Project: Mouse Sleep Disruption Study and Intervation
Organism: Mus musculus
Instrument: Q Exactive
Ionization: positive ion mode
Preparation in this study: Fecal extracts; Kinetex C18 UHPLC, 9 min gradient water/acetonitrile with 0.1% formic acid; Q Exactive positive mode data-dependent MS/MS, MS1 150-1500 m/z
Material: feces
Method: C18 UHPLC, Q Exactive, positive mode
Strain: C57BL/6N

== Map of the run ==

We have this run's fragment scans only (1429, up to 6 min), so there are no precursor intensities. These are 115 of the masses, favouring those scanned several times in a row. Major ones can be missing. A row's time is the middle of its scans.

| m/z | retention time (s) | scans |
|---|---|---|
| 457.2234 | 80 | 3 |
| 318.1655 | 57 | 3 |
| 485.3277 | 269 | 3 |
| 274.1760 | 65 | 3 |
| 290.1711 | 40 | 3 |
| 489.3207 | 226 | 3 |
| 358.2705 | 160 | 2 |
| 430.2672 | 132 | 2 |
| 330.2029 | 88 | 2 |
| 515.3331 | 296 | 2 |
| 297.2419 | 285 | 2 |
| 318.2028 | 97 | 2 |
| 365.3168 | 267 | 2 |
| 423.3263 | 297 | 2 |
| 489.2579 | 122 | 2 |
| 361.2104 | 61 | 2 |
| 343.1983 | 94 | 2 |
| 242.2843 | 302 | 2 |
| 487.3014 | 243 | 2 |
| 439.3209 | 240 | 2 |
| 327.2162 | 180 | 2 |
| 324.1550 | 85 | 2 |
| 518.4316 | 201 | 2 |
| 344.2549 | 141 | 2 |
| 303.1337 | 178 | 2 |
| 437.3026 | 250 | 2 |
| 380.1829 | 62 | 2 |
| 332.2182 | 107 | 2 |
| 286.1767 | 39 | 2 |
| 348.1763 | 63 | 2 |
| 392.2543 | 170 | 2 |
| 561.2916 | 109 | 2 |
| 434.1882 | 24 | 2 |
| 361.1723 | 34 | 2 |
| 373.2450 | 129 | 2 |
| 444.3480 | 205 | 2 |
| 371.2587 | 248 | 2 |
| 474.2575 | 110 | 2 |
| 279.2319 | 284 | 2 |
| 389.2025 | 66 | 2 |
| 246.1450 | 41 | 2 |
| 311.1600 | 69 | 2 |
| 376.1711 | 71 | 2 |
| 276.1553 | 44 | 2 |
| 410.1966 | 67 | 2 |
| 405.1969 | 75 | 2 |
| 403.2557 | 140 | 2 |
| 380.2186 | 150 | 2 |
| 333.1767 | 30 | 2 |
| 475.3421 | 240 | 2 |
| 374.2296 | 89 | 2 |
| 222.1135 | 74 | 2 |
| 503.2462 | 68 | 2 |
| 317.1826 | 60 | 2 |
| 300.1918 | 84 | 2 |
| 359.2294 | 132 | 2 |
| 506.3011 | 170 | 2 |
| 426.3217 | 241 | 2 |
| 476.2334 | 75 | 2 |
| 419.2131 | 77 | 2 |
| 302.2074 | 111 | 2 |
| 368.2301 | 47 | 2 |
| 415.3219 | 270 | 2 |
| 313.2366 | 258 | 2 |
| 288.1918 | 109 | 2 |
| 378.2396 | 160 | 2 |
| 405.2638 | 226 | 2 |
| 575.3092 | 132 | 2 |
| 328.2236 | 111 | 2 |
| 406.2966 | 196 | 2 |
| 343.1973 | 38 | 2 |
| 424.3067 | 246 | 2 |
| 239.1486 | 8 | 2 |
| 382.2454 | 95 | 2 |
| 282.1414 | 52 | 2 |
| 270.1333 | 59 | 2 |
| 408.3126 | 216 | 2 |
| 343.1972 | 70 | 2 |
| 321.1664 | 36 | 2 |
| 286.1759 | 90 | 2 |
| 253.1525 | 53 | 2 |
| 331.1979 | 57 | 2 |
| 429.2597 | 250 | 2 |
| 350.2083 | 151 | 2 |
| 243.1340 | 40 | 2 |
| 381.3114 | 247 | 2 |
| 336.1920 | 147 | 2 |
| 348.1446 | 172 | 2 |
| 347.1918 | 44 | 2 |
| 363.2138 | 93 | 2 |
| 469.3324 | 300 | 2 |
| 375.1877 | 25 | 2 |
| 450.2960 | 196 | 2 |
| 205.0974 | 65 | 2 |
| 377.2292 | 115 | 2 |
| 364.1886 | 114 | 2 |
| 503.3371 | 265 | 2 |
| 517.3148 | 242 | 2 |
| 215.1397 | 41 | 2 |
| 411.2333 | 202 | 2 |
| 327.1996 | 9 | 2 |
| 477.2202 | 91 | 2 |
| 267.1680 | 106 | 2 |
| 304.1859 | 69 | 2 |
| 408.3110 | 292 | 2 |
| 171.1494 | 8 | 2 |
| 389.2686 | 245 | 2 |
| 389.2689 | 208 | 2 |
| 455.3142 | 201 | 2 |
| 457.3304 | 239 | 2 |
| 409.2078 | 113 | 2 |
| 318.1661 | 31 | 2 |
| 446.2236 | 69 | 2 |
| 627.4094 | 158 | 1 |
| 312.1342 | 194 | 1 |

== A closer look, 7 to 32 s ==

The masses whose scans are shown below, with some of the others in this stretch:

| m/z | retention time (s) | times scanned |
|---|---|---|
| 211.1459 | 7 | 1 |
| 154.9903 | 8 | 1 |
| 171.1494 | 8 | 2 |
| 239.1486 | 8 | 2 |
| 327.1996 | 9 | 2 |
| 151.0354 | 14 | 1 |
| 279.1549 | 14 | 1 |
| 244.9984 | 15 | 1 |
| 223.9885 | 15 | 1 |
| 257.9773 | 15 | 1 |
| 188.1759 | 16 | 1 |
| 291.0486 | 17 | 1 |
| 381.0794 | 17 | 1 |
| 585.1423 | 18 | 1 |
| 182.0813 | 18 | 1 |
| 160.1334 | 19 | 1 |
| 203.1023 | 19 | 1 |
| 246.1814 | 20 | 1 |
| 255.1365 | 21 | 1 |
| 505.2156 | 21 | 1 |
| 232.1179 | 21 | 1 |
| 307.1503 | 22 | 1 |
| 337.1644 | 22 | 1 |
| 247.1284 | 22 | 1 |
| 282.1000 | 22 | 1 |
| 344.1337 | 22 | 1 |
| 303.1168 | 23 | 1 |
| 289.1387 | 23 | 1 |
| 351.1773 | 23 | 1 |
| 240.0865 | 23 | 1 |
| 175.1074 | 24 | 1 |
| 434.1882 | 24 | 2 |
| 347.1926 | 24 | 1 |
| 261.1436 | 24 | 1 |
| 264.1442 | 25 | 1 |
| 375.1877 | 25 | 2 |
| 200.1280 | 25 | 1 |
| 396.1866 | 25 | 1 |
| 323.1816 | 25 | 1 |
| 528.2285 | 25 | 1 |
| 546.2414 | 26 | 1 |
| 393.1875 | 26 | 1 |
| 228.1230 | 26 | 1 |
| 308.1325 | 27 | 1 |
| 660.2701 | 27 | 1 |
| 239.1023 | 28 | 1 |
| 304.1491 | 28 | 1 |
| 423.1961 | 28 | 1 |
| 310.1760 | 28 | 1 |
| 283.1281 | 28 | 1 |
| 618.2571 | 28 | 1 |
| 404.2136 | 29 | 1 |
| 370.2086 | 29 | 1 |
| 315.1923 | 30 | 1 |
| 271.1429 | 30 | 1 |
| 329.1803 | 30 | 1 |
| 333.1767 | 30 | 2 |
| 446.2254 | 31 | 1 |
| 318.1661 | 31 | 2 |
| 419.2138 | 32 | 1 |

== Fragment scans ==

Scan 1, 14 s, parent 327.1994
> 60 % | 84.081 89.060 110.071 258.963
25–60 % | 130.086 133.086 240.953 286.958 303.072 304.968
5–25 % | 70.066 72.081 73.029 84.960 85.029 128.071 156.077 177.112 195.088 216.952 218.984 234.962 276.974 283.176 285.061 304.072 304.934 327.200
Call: By mass alone: 128.071 C6H10NO2+, 89.060 C4H9O2+, 85.029 C4H5O2+, 84.081 C5H10N+, 73.029 C3H5O2+, 72.081 C4H10N+, 70.066 C4H8N+. Possible markers: 89.060 (polyethylene glycol unit), 84.081 (lysine or pipecolate immonium).

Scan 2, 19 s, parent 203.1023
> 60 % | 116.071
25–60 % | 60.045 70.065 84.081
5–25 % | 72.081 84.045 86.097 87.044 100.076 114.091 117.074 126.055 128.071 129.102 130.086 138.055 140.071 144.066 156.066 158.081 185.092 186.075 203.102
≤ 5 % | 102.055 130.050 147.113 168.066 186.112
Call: [M+H]+ of C8H14N2O4; a weak lead is Ser-Pro, NC(CO)C(=O)N1CCCC1C(=O)O or something close to it. Likely class: Carboxylic acids and derivatives.
Peaks: 60.045 C2H6NO+; 70.065 C4H8N+; 72.081 C4H10N+; 84.045 C4H6NO+; 84.081 C5H10N+; 86.097 C5H12N+; 87.044 C4H7O2+; 100.076 C5H10NO+; 102.055 C4H8NO2+; 114.091 C6H12NO+ (loss of C2H3NO3); 116.071 C5H10NO2+ (loss of C3H5NO2); 126.055 C6H8NO2+ (loss of C2H7NO2); 128.071 C6H10NO2+ (loss of C2H5NO2); 129.102 C6H13N2O+ (loss of C2H2O3); 130.050 C5H8NO3+ (loss of C3H7NO); 130.086 C6H12NO2+ (loss of C2H3NO2); 138.055 C7H8NO2+; 140.071 C7H10NO2+ (loss of CH5NO2); 144.066 C6H10NO3+ (loss of C2H5NO); 147.113 C6H15N2O2+ (loss of C2O2); 156.066 C7H10NO3+ (loss of CH5NO); 158.081 C7H12NO3+ (loss of CH3NO); 168.066 C8H10NO3+ (loss of H2O + NH3); 185.092 C8H13N2O3+ (loss of H2O); 203.102 C8H15N2O4+ (precursor)

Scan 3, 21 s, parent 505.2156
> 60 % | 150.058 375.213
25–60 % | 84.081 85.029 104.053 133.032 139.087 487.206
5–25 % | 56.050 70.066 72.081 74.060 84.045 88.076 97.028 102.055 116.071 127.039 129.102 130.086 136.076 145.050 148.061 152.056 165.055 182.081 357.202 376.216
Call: Losses from the precursor: H2O to 487.206. Ranked ion formulas (unconfirmed): C29H33N2O4S+ 0.56; C21H37N4O6S2+ 0.12. If right, neutral C29H32N2O4S, [M+H]+. Assuming C29H33N2O4S+: peaks explained: 487.206 C29H31N2O3S+, 375.213 C26H31S+, 182.081 C9H12NO3+, 165.055 C9H9O3+, 150.058 C5H12NO2S+, 148.061 C5H10NO4+, 145.050 C6H9O4+, 139.087 C7H11N2O+, 136.076 C8H10NO+, 133.032 C5H9O2S+, 130.086 C6H12NO2+, 129.102 C6H13N2O+, 127.039 C6H7O3+, 116.071 C5H10NO2+, 104.053 C4H10NS+, 102.055 C4H8NO2+, 97.028 C5H5O2+, 88.076 C4H10NO+, 85.029 C4H5O2+, 84.081 C5H10N+, 84.045 C4H6NO+, 74.060 C3H8NO+, 72.081 C4H10N+, 70.066 C4H8N+, 56.050 C3H6N+.

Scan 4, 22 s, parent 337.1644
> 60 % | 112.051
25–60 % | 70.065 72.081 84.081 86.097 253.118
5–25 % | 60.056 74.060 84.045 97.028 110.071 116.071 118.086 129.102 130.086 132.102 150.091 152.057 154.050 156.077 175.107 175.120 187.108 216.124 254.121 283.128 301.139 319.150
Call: By mass alone: 118.086 C5H12NO2+, 116.071 C5H10NO2+, 86.097 C5H12N+, 84.081 C5H10N+, 84.045 C4H6NO+, 74.060 C3H8NO+, 72.081 C4H10N+, 70.065 C4H8N+. Possible markers: 86.097 (leucine or isoleucine immonium), 84.081 (lysine or pipecolate immonium), 70.065 (proline immonium).

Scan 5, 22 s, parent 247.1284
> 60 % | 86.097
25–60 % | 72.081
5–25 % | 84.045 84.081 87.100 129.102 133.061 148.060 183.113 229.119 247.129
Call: Ion C10H19N2O5+, likely [M+H]+ of C10H18N2O5; structure open. Likely class: Carboxylic acids and derivatives.
Peaks: 72.081 C4H10N+; 84.045 C4H6NO+; 84.081 C5H10N+; 86.097 C5H12N+; 129.102 C6H13N2O+; 133.061 C4H9N2O3+; 148.060 C5H10NO4+ (loss of C5H9NO); 183.113 C9H15N2O2+ (loss of CH2O2 + H2O); 229.119 C10H17N2O4+ (loss of H2O); 247.129 C10H19N2O5+ (precursor)
Structure candidates for C10H18N2O5 [M+H]+, most likely first: Ile-Asp, CCC(C)C(N)C(=O)NC(CC(=O)O)C(=O)O, p=0.13; Leu-Asp, CC(C)CC(N)C(=O)NC(CC(=O)O)C(=O)O, p=0.11; Asp-Ile, CCC(C)C(NC(=O)C(N)CC(=O)O)C(=O)O, p=0.07; none of these, p=0.69

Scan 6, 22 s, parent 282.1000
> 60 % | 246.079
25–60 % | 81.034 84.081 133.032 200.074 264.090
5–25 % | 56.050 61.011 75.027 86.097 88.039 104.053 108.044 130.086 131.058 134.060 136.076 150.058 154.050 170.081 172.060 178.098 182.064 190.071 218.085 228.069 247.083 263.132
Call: Ion C10H20NO6S+, likely [M+H]+ of C10H19NO6S; structure open.
Peaks: 56.050 C3H6N+; 61.011 C2H5S+; 75.027 C3H7S+; 81.034 C5H5O+; 84.081 C5H10N+; 86.097 C5H12N+; 88.039 C3H6NO2+; 104.053 C4H10NS+; 108.044 C6H6NO+; 130.086 C6H12NO2+; 133.032 C5H9O2S+; 134.060 C8H8NO+; 136.076 C8H10NO+; 150.058 C5H12NO2S+; 154.050 C7H8NO3+; 170.081 C8H12NO3+; 172.060 C7H10NO4+; 182.064 C9H12NOS+; 190.071 C7H12NO5+ (loss of C3H8OS); 200.074 C9H14NO2S+; 218.085 C9H16NO3S+ (loss of CH2O2 + H2O); 228.069 C10H14NO3S+ (loss of 3 H2O); 246.079 C10H16NO4S+ (loss of 2 H2O); 264.090 C10H18NO5S+ (loss of H2O)
Structure candidates for C10H19NO6S [M+H]+, most likely first: CSCCC(NCC(=O)C(O)C(O)CO)C(=O)O, p=0.12; none of these, p=0.88

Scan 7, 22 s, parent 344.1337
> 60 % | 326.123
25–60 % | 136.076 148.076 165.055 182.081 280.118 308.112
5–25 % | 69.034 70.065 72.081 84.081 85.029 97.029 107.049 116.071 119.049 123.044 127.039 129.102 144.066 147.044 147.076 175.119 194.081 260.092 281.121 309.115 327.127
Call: [M+H]+ of C15H21NO8; probably N-Fructosyl tyrosine, O=C(O)C(Cc1ccc(O)cc1)NCC1(O)OC(CO)C(O)C1O or a near isomer. Likely class: Carboxylic acids and derivatives.
Peaks: 69.034 C4H5O+; 70.065 C4H8N+; 72.081 C4H10N+; 84.081 C5H10N+; 85.029 C4H5O2+; 97.029 C5H5O2+; 107.049 C7H7O+; 116.071 C5H10NO2+; 119.049 C8H7O+; 123.044 C7H7O2+; 127.039 C6H7O3+; 136.076 C8H10NO+; 144.066 C6H10NO3+; 147.044 C9H7O2+; 148.076 C9H10NO+; 165.055 C9H9O3+; 182.081 C9H12NO3+; 194.081 C10H12NO3+; 260.092 C14H14NO4+; 280.118 C14H18NO5+ (loss of CH2O2 + H2O); 308.112 C15H18NO6+ (loss of 2 H2O); 326.123 C15H20NO7+ (loss of H2O)
Structure candidates for C15H21NO8 [M+H]+, most likely first: N-Fructosyl tyrosine, O=C(O)C(Cc1ccc(O)cc1)NCC1(O)OC(CO)C(O)C1O, p=0.27; N-(1-deoxy-fructopyranos-1-yl)-tyrosine betaine, O=C(O)C(Cc1ccc(O)cc1)NCC1(O)OCC(O)C(O)C1O, p=0.15; O=C(O)C(Cc1ccc(O)cc1)NCC(=O)C(O)C(O)C(O)CO, p=0.03; none of these, p=0.55

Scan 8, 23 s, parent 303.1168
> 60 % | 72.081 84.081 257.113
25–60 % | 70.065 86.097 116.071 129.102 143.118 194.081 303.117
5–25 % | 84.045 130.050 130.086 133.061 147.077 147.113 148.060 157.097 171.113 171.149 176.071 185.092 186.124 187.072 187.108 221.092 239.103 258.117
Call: Ion C12H19N2O7+, likely [M+H]+ of C12H18N2O7; structure open. Likely class: Carboxylic acids and derivatives.
Peaks: 70.065 C4H8N+; 72.081 C4H10N+; 84.045 C4H6NO+; 84.081 C5H10N+; 86.097 C5H12N+; 116.071 C5H10NO2+; 129.102 C6H13N2O+; 130.050 C5H8NO3+; 130.086 C6H12NO2+; 133.061 C4H9N2O3+; 143.118 C7H15N2O+; 147.077 C5H11N2O3+; 147.113 C6H15N2O2+; 148.060 C5H10NO4+; 157.097 C7H13N2O2+; 171.113 C8H15N2O2+; 171.149 C9H19N2O+; 176.071 C10H10NO2+; 185.092 C8H13N2O3+; 187.072 C7H11N2O4+; 187.108 C8H15N2O3+; 194.081 C10H12NO3+; 221.092 C11H13N2O3+; 239.103 C11H15N2O4+ (loss of CH2O2 + H2O); 257.113 C11H17N2O5+ (loss of CH2O2); 303.117 C12H19N2O7+ (precursor)

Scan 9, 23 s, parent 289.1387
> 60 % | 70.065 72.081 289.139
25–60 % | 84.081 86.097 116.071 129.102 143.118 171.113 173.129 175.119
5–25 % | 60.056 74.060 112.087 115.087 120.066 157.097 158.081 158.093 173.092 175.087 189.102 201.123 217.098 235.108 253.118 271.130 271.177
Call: Losses from the precursor: H2O to 271.130, 2 H2O to 253.118, 3 H2O to 235.108, C5H8O4 to 157.097. Ranked ion formulas (unconfirmed): C12H21N2O6+ 0.86. If right, neutral C12H20N2O6, [M+H]+. Assuming C12H21N2O6+: assigned ions: 271.130 C12H19N2O5+, 253.118 C12H17N2O4+, 235.108 C12H15N2O3+, 217.098 C12H13N2O2+, 201.123 C9H17N2O3+, 189.102 C11H13N2O+, 175.087 C10H11N2O+, 173.129 C8H17N2O2+, 173.092 C7H13N2O3+, 171.113 C8H15N2O2+, 158.081 C7H12NO3+, 157.097 C7H13N2O2+, 143.118 C7H15N2O+, 129.102 C6H13N2O+, 116.071 C5H10NO2+, 115.087 C5H11N2O+, 86.097 C5H12N+, 84.081 C5H10N+, 74.060 C3H8NO+, 72.081 C4H10N+, 70.065 C4H8N+.

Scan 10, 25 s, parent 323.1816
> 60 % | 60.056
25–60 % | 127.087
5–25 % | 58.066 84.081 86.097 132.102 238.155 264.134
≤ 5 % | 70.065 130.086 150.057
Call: Best ion formula, uncertain: C14H23N6O3+.
Peaks: 58.066 C3H8N+; 70.065 C4H8N+; 84.081 C5H10N+; 86.097 C5H12N+; 127.087 C6H11N2O+; 130.086 C6H12NO2+; 132.102 C6H14NO2+; 238.155 C12H20N3O2+ (loss of C2H3N3O); 264.134 C13H18N3O3+ (loss of CH5N3)

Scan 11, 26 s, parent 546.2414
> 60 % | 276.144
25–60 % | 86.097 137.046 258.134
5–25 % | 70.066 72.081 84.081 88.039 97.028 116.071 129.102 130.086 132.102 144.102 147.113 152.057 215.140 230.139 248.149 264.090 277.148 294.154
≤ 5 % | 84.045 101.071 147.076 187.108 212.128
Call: By mass alone: 147.113 C6H15N2O2+, 116.071 C5H10NO2+, 88.039 C3H6NO2+, 86.097 C5H12N+, 84.081 C5H10N+, 72.081 C4H10N+, 70.066 C4H8N+. Possible markers: 86.097 (leucine or isoleucine immonium), 84.081 (lysine or pipecolate immonium), 70.066 (proline immonium).

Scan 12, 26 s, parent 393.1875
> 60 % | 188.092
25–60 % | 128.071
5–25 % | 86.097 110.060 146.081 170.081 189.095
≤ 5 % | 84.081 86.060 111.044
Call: Ion C16H29N2O9+, likely [M+H]+ of C16H28N2O9; structure open. Likely class: Organooxygen compounds.
Peaks: 84.081 C5H10N+; 86.060 C4H8NO+; 86.097 C5H12N+; 110.060 C6H8NO+; 111.044 C6H7O2+; 128.071 C6H10NO2+; 146.081 C6H12NO3+; 170.081 C8H12NO3+; 188.092 C8H14NO4+
Structure candidates for C16H28N2O9 [M+H]+, most likely first: CC(=O)NC1C(O)C(C)OC(OC2C(O)C(C)OC(O)C2NC(C)=O)C1O (in silico), p=0.11; alpha-FucpNAc-(1->3)-FucpNAc, CC(=O)NC1C(OC2C(O)C(C)OC(O)C2NC(C)=O)OC(C)C(O)C1O, p=0.03; none of these, p=0.86

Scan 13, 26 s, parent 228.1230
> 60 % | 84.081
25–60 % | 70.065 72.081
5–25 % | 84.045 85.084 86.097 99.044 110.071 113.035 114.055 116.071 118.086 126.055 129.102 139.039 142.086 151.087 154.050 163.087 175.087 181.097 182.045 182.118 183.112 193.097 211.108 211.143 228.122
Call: Best ion formula, uncertain: C11H18NO4+.
Peaks: 70.065 C4H8N+; 72.081 C4H10N+; 84.045 C4H6NO+; 84.081 C5H10N+; 86.097 C5H12N+; 99.044 C5H7O2+; 114.055 C5H8NO2+; 116.071 C5H10NO2+; 118.086 C5H12NO2+; 126.055 C6H8NO2+; 139.039 C7H7O3+ (loss of C4H11NO); 142.086 C7H12NO2+ (loss of C4H6O2); 154.050 C7H8NO3+ (loss of C4H10O); 182.118 C10H16NO2+ (loss of CH2O2); 228.122 C11H18NO4+ (precursor)

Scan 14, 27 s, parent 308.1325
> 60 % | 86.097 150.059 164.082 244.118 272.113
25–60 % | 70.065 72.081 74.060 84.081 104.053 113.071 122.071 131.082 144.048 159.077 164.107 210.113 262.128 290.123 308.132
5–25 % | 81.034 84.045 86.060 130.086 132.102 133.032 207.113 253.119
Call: Ion C12H22NO8+, likely [M+H]+ of C12H21NO8; structure open. A better scan would help confirm this.
Peaks: 70.065 C4H8N+; 72.081 C4H10N+; 74.060 C3H8NO+; 81.034 C5H5O+; 84.045 C4H6NO+; 84.081 C5H10N+; 86.060 C4H8NO+; 86.097 C5H12N+; 130.086 C6H12NO2+; 132.102 C6H14NO2+; 164.107 C10H14NO+; 210.113 C11H16NO3+; 244.118 C11H18NO5+ (loss of CH2O2 + H2O); 262.128 C11H20NO6+ (loss of CH2O2); 272.113 C12H18NO6+ (loss of 2 H2O); 290.123 C12H20NO7+ (loss of H2O); 308.132 C12H22NO8+ (precursor)

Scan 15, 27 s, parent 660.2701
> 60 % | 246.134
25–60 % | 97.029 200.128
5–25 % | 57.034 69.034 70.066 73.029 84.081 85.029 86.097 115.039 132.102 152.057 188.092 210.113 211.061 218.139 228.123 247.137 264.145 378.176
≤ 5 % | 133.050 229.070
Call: Ranked ion formulas (unconfirmed): C26H46NO18+ 0.72. Assuming C26H46NO18+: fragments: 378.176 C16H28NO9+, 264.145 C11H22NO6+, 246.134 C11H20NO5+, 229.070 C10H13O6+, 228.123 C11H18NO4+, 218.139 C10H20NO4+, 211.061 C10H11O5+, 210.113 C11H16NO3+, 200.128 C10H18NO3+, 188.092 C8H14NO4+, 133.050 C5H9O4+, 115.039 C5H7O3+, 97.029 C5H5O2+, 85.029 C4H5O2+, 73.029 C3H5O2+, 69.034 C4H5O+, 57.034 C3H5O+.

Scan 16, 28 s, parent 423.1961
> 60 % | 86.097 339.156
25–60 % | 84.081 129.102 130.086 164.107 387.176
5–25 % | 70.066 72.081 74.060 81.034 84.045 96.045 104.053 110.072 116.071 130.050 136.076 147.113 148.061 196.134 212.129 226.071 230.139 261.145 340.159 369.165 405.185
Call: [M+H]+ of C17H30N2O10; a weak lead is N-Fructosyl isoleucylglutamate, CCC(C)C(NCC1(O)OCC(O)C(O)C1O)C(=O)NC(CCC(=O)O)C(=O)O or something close to it. Likely class: Carboxylic acids and derivatives.
Peaks: 70.066 C4H8N+; 72.081 C4H10N+; 74.060 C3H8NO+; 81.034 C5H5O+; 84.045 C4H6NO+; 84.081 C5H10N+; 86.097 C5H12N+; 96.045 C5H6NO+; 116.071 C5H10NO2+; 129.102 C6H13N2O+; 130.050 C5H8NO3+; 130.086 C6H12NO2+; 136.076 C8H10NO+; 147.113 C6H15N2O2+; 148.061 C5H10NO4+; 164.107 C10H14NO+; 196.134 C11H18NO2+; 212.129 C11H18NO3+; 226.071 C10H12NO5+; 230.139 C11H20NO4+; 261.145 C11H21N2O5+; 339.156 C16H23N2O6+; 369.165 C17H25N2O7+ (loss of 3 H2O); 387.176 C17H27N2O8+ (loss of 2 H2O); 405.185 C17H29N2O9+ (loss of H2O)
Structure candidates for C17H30N2O10 [M+H]+, most likely first: N-Fructosyl isoleucylglutamate, CCC(C)C(NCC1(O)OCC(O)C(O)C1O)C(=O)NC(CCC(=O)O)C(=O)O, p=0.20; CC(C)CC(NCC(=O)C(O)C(O)C(O)CO)C(=O)NC(CCC(=O)O)C(=O)O (in silico), p=0.06; none of these, p=0.74

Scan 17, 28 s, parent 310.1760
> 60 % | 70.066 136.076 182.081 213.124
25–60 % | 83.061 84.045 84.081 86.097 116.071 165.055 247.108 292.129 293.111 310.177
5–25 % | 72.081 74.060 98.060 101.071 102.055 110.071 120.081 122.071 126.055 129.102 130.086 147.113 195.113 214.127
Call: [M+H]+ of C15H23N3O4; a weak lead is Pro-Pro-Pro, O=C(O)C1CCCN1C(=O)C1CCCN1C(=O)C1CCCN1 or something close to it. Likely class: Polypeptides.
Peaks: 70.066 C4H8N+; 72.081 C4H10N+; 74.060 C3H8NO+; 83.061 C4H7N2+; 84.045 C4H6NO+; 84.081 C5H10N+; 86.097 C5H12N+; 98.060 C5H8NO+; 101.071 C4H9N2O+; 102.055 C4H8NO2+; 110.071 C5H8N3+; 116.071 C5H10NO2+; 122.071 C6H8N3+; 126.055 C6H8NO2+; 129.102 C6H13N2O+; 130.086 C6H12NO2+; 136.076 C8H10NO+; 147.113 C6H15N2O2+; 165.055 C9H9O3+; 182.081 C9H12NO3+; 195.113 C10H15N2O2+; 213.124 C10H17N2O3+ (loss of C5H7NO); 247.108 C13H15N2O3+; 310.177 C15H24N3O4+ (precursor)

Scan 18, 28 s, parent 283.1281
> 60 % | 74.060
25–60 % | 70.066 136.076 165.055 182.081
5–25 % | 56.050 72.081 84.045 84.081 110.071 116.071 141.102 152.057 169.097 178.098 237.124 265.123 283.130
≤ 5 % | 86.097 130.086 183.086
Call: [M+H]+ of C13H18N2O5; probably Thr-Tyr, CC(O)C(N)C(=O)NC(Cc1ccc(O)cc1)C(=O)O or a near isomer. Likely class: Carboxylic acids and derivatives.
Peaks: 56.050 C3H6N+; 70.066 C4H8N+; 72.081 C4H10N+; 74.060 C3H8NO+; 84.045 C4H6NO+; 84.081 C5H10N+; 86.097 C5H12N+; 116.071 C5H10NO2+; 130.086 C6H12NO2+; 136.076 C8H10NO+; 141.102 C7H13N2O+; 165.055 C9H9O3+; 169.097 C8H13N2O2+; 182.081 C9H12NO3+; 237.124 C12H17N2O3+ (loss of CH2O2); 283.130 C13H19N2O5+ (precursor)

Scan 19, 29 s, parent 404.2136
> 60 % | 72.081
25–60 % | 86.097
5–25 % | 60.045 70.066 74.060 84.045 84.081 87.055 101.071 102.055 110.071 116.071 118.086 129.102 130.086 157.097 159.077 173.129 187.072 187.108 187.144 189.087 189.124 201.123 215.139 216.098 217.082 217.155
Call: By mass alone: 159.077 C6H11N2O3+, 118.086 C5H12NO2+, 116.071 C5H10NO2+, 102.055 C4H8NO2+, 101.071 C4H9N2O+, 87.055 C3H7N2O+, 86.097 C5H12N+, 84.081 C5H10N+, 84.045 C4H6NO+, 74.060 C3H8NO+, 72.081 C4H10N+, 70.066 C4H8N+, 60.045 C2H6NO+. Possible markers: 86.097 (leucine or isoleucine immonium), 84.081 (lysine or pipecolate immonium), 70.066 (proline immonium). Ranked ion formulas (unconfirmed): C16H30N5O7+ 0.08.

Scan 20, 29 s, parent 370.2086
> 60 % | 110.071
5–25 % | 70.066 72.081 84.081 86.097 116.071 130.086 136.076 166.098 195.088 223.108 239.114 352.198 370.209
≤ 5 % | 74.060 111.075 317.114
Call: Ion C16H28N5O5+, likely [M+H]+ of C16H27N5O5; structure open.
Peaks: 70.066 C4H8N+; 72.081 C4H10N+; 74.060 C3H8NO+; 84.081 C5H10N+; 86.097 C5H12N+; 110.071 C5H8N3+; 116.071 C5H10NO2+; 130.086 C6H12NO2+; 136.076 C8H10NO+; 166.098 C8H12N3O+; 195.088 C8H11N4O2+; 223.108 C11H15N2O3+; 239.114 C10H15N4O3+; 352.198 C16H26N5O4+ (loss of H2O); 370.209 C16H28N5O5+ (precursor)

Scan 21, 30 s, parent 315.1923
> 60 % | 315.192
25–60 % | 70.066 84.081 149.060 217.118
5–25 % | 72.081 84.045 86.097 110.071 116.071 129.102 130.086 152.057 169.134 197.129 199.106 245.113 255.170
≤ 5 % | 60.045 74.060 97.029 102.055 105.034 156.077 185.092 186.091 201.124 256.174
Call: Losses from the precursor: C2H4O2 to 255.170, C6H10O4 to 169.134. By mass alone: 116.071 C5H10NO2+, 102.055 C4H8NO2+, 86.097 C5H12N+, 84.081 C5H10N+, 84.045 C4H6NO+, 74.060 C3H8NO+, 72.081 C4H10N+, 70.066 C4H8N+, 60.045 C2H6NO+. Possible markers: 86.097 (leucine or isoleucine immonium), 84.081 (lysine or pipecolate immonium), 70.066 (proline immonium). Ranked ion formulas (unconfirmed): C15H27N2O5+ 0.15.

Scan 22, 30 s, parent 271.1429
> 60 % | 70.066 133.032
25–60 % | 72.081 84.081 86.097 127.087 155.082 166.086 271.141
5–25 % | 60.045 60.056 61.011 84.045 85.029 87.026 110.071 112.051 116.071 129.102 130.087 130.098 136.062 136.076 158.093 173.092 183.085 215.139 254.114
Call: Best ion formula, uncertain: C11H19N4O4+.
Peaks: 60.045 C2H6NO+; 70.066 C4H8N+; 72.081 C4H10N+; 84.045 C4H6NO+; 84.081 C5H10N+; 85.029 C4H5O2+; 86.097 C5H12N+; 110.071 C5H8N3+; 112.051 C4H6N3O+; 116.071 C5H10NO2+; 127.087 C6H11N2O+; 129.102 C6H13N2O+; 130.087 C6H12NO2+; 130.098 C5H12N3O+; 136.076 C8H10NO+; 155.082 C7H11N2O2+; 158.093 C6H12N3O2+; 166.086 C9H12NO2+; 173.092 C7H13N2O3+ (loss of C4H6N2O); 215.139 C10H19N2O3+ (loss of CN2O); 254.114 C11H16N3O4+ (loss of NH3); 271.141 C11H19N4O4+ (precursor)

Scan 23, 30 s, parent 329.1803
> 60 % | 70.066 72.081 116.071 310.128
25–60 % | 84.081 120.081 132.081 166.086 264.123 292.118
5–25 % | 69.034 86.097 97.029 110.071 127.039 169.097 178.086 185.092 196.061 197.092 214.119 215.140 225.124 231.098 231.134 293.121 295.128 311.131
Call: [M+H]+ of C14H24N4O5; a weak lead is Val-Asn-Pro, CC(C)C(N)C(=O)NC(CC(N)=O)C(=O)N1CCCC1C(=O)O or something close to it.
Peaks: 69.034 C4H5O+; 70.066 C4H8N+; 72.081 C4H10N+; 84.081 C5H10N+; 86.097 C5H12N+; 97.029 C5H5O2+; 110.071 C5H8N3+; 116.071 C5H10NO2+; 127.039 C6H7O3+; 132.081 C9H10N+; 166.086 C9H12NO2+; 169.097 C8H13N2O2+; 178.086 C10H12NO2+; 185.092 C8H13N2O3+; 196.061 C9H10NO4+; 197.092 C9H13N2O3+; 214.119 C9H16N3O3+; 215.140 C10H19N2O3+; 225.124 C11H17N2O3+; 231.098 C9H15N2O5+ (loss of C5H10N2); 231.134 C10H19N2O4+ (loss of C4H6N2O)
Structure candidates for C14H24N4O5 [M+H]+, most likely first: Val-Asn-Pro, CC(C)C(N)C(=O)NC(CC(N)=O)C(=O)N1CCCC1C(=O)O, p=0.11; Asn-Val-Pro, CC(C)C(NC(=O)C(N)CC(N)=O)C(=O)N1CCCC1C(=O)O, p=0.06; none of these, p=0.83

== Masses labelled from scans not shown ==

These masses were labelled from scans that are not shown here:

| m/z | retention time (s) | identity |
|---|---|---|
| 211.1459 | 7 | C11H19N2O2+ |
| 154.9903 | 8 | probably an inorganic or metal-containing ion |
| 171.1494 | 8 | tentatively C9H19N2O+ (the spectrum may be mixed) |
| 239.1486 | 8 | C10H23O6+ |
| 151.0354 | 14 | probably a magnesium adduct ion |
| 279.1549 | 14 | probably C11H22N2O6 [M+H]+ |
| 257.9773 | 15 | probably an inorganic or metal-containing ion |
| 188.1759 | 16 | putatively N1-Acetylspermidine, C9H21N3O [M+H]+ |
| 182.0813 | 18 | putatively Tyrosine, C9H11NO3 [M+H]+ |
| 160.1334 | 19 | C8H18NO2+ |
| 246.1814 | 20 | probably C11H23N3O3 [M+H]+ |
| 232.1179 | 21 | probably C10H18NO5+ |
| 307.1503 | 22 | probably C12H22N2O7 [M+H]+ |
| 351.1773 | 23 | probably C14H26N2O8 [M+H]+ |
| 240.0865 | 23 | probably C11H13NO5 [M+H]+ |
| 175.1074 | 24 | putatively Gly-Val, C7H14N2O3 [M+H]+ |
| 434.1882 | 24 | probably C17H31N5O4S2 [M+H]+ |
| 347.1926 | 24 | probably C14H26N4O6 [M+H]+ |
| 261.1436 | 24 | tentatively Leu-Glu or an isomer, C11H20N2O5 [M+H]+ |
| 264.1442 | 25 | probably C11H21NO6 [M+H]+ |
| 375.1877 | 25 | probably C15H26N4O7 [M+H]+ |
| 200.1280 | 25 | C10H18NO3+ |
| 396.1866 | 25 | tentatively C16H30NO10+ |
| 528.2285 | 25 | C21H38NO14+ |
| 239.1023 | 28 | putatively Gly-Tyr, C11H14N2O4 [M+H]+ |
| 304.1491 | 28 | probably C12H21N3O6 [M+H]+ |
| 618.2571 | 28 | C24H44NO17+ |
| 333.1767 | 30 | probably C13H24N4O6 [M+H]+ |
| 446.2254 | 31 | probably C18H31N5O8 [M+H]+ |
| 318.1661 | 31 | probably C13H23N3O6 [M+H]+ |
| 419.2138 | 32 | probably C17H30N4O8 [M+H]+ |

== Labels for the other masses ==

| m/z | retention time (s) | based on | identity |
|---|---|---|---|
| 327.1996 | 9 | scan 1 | unknown |
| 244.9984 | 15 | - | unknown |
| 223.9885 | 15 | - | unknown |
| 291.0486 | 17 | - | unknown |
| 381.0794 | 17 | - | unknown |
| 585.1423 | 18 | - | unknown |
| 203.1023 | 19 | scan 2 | tentatively Ser-Pro or an isomer, C8H14N2O4 [M+H]+ |
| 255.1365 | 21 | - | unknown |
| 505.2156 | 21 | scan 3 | unknown |
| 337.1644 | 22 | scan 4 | unknown |
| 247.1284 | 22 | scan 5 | probably C10H18N2O5 [M+H]+ |
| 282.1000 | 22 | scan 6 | probably C10H19NO6S [M+H]+ |
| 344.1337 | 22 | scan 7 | likely N-Fructosyl tyrosine or an isomer, C15H21NO8 [M+H]+ |
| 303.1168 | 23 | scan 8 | probably C12H18N2O7 [M+H]+ |
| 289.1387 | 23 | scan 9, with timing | probably [M+H-H2O]+ of the molecule that gives 307.1503 (C12H22N2O7) |
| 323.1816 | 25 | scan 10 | tentatively C14H23N6O3+ |
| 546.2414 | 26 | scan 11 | unknown |
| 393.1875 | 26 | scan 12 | probably C16H28N2O9 [M+H]+ |
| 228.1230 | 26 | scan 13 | tentatively C11H18NO4+ |
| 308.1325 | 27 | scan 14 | probably C12H21NO8 [M+H]+ |
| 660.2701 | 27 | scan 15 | unknown |
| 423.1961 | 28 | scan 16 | tentatively N-Fructosyl isoleucylglutamate or an isomer, C17H30N2O10 [M+H]+ |
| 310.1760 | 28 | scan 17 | tentatively Pro-Pro-Pro or an isomer, C15H23N3O4 [M+H]+ |
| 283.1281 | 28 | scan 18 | likely Thr-Tyr or an isomer, C13H18N2O5 [M+H]+ |
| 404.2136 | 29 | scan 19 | unknown |
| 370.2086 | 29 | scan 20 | probably C16H27N5O5 [M+H]+ |
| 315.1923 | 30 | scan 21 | unknown |
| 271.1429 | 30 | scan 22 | tentatively C11H19N4O4+ |
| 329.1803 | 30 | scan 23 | tentatively Val-Asn-Pro or an isomer, C14H24N4O5 [M+H]+ |

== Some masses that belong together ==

- At 22 s, 2 masses probably come from one molecule, C12H22N2O7: 307.1503 [M+H]+ and 289.1387 [M+H-H2O]+.